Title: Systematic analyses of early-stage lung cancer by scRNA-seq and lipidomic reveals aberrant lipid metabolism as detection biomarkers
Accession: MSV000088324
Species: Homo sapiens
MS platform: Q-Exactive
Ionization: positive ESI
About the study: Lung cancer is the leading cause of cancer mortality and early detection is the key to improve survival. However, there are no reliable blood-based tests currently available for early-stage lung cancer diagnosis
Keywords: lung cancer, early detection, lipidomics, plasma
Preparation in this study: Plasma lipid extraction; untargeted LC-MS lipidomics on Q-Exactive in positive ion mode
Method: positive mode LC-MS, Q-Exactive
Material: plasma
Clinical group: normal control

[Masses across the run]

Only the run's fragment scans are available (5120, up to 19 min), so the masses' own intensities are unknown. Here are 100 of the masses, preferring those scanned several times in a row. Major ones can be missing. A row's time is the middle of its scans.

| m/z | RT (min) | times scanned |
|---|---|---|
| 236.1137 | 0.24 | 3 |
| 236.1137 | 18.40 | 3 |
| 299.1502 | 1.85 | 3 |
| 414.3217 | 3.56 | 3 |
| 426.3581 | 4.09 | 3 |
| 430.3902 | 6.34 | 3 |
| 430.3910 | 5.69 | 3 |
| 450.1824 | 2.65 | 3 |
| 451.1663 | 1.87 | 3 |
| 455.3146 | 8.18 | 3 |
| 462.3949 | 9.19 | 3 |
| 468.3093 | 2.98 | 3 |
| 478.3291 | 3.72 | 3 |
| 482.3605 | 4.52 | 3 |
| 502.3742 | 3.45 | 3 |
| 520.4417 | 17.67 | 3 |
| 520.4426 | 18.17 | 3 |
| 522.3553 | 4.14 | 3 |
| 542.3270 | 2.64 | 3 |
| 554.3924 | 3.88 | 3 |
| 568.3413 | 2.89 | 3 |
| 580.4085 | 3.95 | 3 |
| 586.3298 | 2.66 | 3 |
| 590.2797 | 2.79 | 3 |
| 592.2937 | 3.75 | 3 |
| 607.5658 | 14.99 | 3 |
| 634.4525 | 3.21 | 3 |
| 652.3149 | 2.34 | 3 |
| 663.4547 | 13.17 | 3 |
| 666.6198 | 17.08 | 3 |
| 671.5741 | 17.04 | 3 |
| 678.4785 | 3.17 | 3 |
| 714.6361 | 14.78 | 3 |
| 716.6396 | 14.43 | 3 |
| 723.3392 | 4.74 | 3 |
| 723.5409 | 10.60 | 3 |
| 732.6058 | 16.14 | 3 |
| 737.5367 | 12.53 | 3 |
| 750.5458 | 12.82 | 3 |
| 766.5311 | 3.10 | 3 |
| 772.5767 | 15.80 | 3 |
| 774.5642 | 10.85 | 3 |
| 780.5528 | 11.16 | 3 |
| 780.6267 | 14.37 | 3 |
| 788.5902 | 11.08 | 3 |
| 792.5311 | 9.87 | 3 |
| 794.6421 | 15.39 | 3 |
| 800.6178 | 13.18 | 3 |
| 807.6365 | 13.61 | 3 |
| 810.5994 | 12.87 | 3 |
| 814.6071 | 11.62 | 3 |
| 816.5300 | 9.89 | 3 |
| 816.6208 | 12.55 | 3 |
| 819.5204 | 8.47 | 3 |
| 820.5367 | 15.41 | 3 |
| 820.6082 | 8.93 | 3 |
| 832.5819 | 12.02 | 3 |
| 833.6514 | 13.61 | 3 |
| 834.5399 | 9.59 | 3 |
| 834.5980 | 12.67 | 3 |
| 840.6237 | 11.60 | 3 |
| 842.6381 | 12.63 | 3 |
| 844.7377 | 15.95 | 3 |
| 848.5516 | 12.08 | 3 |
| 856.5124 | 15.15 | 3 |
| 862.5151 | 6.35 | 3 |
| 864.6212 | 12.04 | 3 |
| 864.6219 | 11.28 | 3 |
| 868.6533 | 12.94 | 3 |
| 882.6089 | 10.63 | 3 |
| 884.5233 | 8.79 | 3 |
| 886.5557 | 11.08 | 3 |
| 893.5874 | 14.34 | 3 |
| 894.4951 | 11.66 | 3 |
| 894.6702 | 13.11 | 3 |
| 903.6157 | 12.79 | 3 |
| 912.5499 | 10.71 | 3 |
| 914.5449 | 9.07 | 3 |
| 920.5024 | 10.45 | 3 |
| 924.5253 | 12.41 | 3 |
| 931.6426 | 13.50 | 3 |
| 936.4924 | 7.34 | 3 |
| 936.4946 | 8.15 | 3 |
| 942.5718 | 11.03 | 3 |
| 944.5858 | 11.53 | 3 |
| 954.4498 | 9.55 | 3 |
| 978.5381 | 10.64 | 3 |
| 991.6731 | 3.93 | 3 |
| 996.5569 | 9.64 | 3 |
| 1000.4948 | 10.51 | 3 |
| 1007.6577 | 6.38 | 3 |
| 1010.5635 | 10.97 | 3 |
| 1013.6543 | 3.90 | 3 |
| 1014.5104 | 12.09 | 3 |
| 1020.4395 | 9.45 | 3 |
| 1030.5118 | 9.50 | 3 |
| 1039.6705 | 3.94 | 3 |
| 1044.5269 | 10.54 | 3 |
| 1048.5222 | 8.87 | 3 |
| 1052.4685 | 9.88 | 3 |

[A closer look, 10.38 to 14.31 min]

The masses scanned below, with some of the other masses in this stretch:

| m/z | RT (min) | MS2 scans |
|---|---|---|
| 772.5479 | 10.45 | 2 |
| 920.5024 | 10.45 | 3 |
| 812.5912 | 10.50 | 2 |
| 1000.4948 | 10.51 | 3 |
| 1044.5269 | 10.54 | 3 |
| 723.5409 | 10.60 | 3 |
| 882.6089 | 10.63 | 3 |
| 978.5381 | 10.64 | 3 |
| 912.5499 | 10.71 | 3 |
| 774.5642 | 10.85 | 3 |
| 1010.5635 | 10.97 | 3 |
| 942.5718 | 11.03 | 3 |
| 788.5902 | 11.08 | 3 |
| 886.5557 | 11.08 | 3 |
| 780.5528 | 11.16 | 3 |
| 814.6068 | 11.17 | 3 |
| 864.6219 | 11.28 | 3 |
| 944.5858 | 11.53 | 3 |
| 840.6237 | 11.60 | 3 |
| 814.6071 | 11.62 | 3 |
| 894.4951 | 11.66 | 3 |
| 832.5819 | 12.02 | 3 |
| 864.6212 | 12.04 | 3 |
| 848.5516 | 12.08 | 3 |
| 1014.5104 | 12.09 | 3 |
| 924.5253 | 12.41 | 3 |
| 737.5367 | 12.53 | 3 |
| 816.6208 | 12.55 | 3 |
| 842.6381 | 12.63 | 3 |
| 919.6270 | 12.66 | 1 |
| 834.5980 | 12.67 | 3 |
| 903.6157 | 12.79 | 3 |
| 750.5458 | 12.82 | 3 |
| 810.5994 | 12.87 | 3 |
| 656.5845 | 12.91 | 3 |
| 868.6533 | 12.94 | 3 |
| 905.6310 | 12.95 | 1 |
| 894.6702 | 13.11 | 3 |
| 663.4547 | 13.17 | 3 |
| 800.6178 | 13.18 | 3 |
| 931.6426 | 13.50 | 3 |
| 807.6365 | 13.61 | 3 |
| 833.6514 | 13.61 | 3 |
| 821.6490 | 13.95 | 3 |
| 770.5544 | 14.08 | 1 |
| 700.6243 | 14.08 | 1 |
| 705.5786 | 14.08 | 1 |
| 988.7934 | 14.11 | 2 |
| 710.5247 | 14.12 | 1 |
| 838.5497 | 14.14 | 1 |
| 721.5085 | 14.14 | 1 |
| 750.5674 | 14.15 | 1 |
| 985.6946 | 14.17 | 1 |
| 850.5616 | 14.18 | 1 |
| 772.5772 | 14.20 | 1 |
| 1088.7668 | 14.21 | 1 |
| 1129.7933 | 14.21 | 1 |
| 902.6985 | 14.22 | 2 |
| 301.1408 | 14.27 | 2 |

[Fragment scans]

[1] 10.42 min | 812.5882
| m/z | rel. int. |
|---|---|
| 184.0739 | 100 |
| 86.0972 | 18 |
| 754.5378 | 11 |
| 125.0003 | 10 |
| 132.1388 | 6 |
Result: Small ions: 132.1388 C7H18NO+, 86.0972 C5H12N+.

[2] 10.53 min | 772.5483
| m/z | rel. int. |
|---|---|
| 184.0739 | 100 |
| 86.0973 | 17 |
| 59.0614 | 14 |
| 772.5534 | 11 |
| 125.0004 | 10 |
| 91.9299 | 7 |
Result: Likely the lipid PC 34:3;O (C42H78NO9P, [M+H]+).
Assigned peaks: 86.0973 C5H12N+ | 125.0004 C2H6O4P+ | 772.5534 C42H79NO9P+ precursor

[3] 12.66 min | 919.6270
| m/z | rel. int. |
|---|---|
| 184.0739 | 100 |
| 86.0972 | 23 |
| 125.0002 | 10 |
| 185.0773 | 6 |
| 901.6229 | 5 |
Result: Best ion formula, uncertain: C48H90N2O12P+. What was isolated is the M+2 isotope of that ion.

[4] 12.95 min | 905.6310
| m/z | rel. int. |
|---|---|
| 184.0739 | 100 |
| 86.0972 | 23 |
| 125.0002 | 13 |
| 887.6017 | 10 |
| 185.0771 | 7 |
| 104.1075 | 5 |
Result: Small ions: 104.1075 C5H14NO+, 86.0972 C5H12N+.

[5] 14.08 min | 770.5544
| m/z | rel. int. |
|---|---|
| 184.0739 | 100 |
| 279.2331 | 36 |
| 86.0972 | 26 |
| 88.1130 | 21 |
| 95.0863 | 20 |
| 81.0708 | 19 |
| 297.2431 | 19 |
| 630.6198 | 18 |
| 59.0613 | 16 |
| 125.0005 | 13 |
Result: Small ions: 95.0863 C7H11+, 88.1130 C5H14N+, 86.0972 C5H12N+, 81.0708 C6H9+, 59.0613 C2H7N2+.

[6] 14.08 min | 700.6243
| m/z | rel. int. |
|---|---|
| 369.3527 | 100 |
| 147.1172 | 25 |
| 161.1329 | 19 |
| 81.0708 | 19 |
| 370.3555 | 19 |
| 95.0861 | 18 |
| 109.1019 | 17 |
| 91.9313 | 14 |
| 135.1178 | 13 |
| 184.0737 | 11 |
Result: Ion C45H82NO4+, likely [M+NH4]+ of C45H78O4; structure open.
Assigned peaks: 81.0708 C6H9+ | 95.0861 C7H11+ | 109.1019 C8H13+ | 135.1178 C10H15+ | 147.1172 C11H15+ | 161.1329 C12H17+ | 369.3527 C27H45+

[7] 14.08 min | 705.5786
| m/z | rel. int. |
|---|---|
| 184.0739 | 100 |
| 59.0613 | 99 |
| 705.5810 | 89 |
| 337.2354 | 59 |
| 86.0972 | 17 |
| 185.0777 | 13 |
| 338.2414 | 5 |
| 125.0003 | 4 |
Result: Comes out with scan 6, and together they fit one molecule, C45H78O4, as [M+NH4]+ there and [M+Na]+ here. Going by this scan only: Small ions: 86.0972 C5H12N+, 59.0613 C2H7N2+.

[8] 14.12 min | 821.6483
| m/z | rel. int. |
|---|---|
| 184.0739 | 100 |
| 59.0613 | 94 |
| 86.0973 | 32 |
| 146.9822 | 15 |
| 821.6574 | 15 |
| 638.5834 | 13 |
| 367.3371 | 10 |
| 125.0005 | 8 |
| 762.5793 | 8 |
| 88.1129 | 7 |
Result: Best ion formula, uncertain: C46H91N2NaO6P+.
Assigned peaks: 59.0613 C2H7N2+ | 86.0973 C5H12N+ | 88.1129 C5H14N+ | 762.5793 C43H82NNaO6P+ loss of C3H9N | 821.6574 C46H91N2NaO6P+ precursor

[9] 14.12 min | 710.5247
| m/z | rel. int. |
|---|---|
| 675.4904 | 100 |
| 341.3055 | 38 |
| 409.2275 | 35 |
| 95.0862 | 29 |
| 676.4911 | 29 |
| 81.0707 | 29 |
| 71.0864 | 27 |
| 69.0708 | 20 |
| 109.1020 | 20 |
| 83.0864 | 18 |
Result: Mass differences fit H2O + NH3 to 675.4904. Small ions: 109.1020 C8H13+, 95.0862 C7H11+, 83.0864 C6H11+, 81.0707 C6H9+, 71.0864 C5H11+, 69.0708 C5H9+. Tentative formulas, best first: C40H72NO9+, score 0.09.

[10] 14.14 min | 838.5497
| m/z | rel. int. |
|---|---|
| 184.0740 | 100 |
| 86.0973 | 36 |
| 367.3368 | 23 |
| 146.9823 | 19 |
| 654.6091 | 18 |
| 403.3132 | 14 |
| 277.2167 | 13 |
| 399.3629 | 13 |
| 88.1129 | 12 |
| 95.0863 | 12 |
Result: Small ions: 95.0863 C7H11+, 88.1129 C5H14N+, 86.0973 C5H12N+.

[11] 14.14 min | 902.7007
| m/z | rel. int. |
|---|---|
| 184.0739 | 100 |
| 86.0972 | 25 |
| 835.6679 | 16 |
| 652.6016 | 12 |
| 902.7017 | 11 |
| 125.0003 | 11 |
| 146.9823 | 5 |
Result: Ion C54H97NO7P+, likely [M+H]+ of C54H96NO7P; structure open.
Assigned peaks: 86.0972 C5H12N+ | 125.0003 C2H6O4P+ | 835.6679 C50H92O7P+ loss of C4H5N | 902.7017 C54H97NO7P+ precursor

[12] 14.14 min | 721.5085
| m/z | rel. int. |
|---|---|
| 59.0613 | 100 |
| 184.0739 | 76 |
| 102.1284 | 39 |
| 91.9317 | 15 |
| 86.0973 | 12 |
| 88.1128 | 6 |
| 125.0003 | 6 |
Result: Small ions: 102.1284 C6H16N+, 88.1128 C5H14N+, 86.0973 C5H12N+, 59.0613 C2H7N2+.

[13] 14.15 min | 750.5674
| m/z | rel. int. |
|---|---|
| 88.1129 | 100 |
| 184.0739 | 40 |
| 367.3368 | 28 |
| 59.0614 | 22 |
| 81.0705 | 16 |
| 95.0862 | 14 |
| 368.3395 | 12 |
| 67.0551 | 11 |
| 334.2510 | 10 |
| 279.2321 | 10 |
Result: Best ion formula, uncertain: C40H81NO9P+. This scan alone may not settle the call.
Assigned peaks: 67.0551 C5H7+ | 81.0705 C6H9+ | 88.1129 C5H14N+ | 95.0862 C7H11+ | 279.2321 C18H31O2+ | 334.2510 C17H37NO3P+ | 367.3368 C27H43+

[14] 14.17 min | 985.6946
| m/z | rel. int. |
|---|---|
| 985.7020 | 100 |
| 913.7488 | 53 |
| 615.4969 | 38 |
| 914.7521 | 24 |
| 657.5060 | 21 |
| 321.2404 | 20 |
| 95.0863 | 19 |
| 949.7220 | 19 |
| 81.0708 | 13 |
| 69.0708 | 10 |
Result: Mass differences fit HCl to 949.7220. Small ions: 95.0863 C7H11+, 81.0708 C6H9+, 69.0708 C5H9+.

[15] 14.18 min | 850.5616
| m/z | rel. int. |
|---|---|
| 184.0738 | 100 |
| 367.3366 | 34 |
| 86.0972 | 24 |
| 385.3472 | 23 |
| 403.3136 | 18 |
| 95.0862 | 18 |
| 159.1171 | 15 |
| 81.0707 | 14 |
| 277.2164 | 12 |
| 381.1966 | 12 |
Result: Best ion formula, uncertain: C45H82NNaO10P+. This ion alone may not settle the call.
Assigned peaks: 81.0707 C6H9+ | 86.0972 C5H12N+ | 95.0862 C7H11+ | 159.1171 C12H15+

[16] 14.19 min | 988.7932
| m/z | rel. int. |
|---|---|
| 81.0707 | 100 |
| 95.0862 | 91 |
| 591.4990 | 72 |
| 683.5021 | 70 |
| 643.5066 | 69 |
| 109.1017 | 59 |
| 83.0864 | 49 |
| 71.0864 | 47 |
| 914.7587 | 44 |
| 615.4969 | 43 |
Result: Small ions: 109.1017 C8H13+, 95.0862 C7H11+, 83.0864 C6H11+, 81.0707 C6H9+, 71.0864 C5H11+.

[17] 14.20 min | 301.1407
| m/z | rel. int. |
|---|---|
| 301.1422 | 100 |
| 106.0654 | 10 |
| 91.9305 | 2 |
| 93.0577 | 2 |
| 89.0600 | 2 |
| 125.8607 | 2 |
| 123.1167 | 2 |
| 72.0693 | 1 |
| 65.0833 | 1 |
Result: Small ions: 89.0600 C4H9O2+.

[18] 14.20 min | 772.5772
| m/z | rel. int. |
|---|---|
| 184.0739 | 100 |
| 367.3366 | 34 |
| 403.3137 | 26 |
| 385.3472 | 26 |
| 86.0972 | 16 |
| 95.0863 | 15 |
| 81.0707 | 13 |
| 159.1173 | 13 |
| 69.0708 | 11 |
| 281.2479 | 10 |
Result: Small ions: 95.0863 C7H11+, 86.0972 C5H12N+, 81.0707 C6H9+, 69.0708 C5H9+.

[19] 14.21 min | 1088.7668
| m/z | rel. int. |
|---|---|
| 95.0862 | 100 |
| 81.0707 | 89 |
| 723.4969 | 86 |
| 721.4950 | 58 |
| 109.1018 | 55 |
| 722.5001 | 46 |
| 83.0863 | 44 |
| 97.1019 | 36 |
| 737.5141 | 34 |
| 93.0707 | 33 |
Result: Small ions: 109.1018 C8H13+, 97.1019 C7H13+, 95.0862 C7H11+, 93.0707 C7H9+, 83.0863 C6H11+, 81.0707 C6H9+.

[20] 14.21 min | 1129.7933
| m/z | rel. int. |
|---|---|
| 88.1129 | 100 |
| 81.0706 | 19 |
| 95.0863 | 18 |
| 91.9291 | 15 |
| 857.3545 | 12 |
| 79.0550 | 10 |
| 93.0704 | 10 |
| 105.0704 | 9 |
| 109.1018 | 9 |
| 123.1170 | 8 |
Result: Small ions: 109.1018 C8H13+, 105.0704 C8H9+, 95.0863 C7H11+, 93.0704 C7H9+, 88.1129 C5H14N+, 81.0706 C6H9+, 79.0550 C6H7+.

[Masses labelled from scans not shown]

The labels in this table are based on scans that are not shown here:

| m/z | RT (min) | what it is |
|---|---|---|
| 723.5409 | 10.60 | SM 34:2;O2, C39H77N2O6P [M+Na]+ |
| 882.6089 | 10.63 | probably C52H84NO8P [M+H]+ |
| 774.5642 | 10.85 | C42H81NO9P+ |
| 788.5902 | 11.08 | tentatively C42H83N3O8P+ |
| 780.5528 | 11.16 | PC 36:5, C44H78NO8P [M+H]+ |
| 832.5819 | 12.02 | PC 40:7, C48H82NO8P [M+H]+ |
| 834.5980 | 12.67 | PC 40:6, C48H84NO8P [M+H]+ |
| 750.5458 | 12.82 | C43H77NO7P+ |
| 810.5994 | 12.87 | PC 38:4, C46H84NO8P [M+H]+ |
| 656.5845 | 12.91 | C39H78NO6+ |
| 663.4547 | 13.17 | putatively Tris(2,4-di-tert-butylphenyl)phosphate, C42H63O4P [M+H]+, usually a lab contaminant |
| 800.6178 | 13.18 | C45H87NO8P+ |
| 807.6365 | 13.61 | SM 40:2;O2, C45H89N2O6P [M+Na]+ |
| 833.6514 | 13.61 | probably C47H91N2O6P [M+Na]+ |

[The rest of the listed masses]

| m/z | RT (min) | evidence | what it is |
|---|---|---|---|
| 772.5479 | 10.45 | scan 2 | likely PC 34:3;O, C42H78NO9P [M+H]+ |
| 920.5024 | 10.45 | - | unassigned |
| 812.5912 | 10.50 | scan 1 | unassigned |
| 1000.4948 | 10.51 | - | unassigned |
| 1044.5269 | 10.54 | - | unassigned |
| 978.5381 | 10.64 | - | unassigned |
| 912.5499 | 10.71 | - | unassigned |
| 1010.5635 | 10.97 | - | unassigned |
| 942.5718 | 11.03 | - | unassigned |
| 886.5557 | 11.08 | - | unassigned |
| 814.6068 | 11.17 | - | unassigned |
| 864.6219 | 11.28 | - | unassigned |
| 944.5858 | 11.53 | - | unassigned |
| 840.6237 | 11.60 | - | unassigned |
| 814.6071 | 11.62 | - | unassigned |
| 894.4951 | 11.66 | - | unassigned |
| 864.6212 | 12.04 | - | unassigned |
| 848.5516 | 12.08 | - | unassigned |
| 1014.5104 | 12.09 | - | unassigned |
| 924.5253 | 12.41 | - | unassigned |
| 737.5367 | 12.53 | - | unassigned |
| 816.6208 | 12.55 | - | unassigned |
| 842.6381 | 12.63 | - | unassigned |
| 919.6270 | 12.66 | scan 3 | perhaps an isotope peak of C48H90N2O12P+ |
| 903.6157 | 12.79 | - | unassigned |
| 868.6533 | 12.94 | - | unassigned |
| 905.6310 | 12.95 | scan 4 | unassigned |
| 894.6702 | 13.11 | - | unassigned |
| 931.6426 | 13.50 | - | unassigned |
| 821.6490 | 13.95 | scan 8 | tentatively C46H91N2NaO6P+ |
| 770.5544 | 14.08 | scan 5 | unassigned |
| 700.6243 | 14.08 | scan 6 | probably C45H78O4 [M+NH4]+ |
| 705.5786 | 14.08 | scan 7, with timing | probably [M+Na]+ of the molecule that gives 700.6243 (C45H78O4) |
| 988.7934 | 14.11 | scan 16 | unassigned |
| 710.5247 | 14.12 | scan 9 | unassigned |
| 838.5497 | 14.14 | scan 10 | unassigned |
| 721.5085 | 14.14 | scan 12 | unassigned |
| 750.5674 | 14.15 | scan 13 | tentatively C40H81NO9P+ |
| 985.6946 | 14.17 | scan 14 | unassigned |
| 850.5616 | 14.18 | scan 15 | tentatively C45H82NNaO10P+ |
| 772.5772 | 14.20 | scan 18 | unassigned |
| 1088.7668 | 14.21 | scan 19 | unassigned |
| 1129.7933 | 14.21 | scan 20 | unassigned |
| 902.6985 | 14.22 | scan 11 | probably C54H96NO7P [M+H]+ |
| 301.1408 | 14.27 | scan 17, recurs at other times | unassigned (perhaps background, or a peak's tail) |

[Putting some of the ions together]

- At 14.08 min, 2 masses probably come from one molecule, C45H78O4: 700.6243 [M+NH4]+ and 705.5786 [M+Na]+.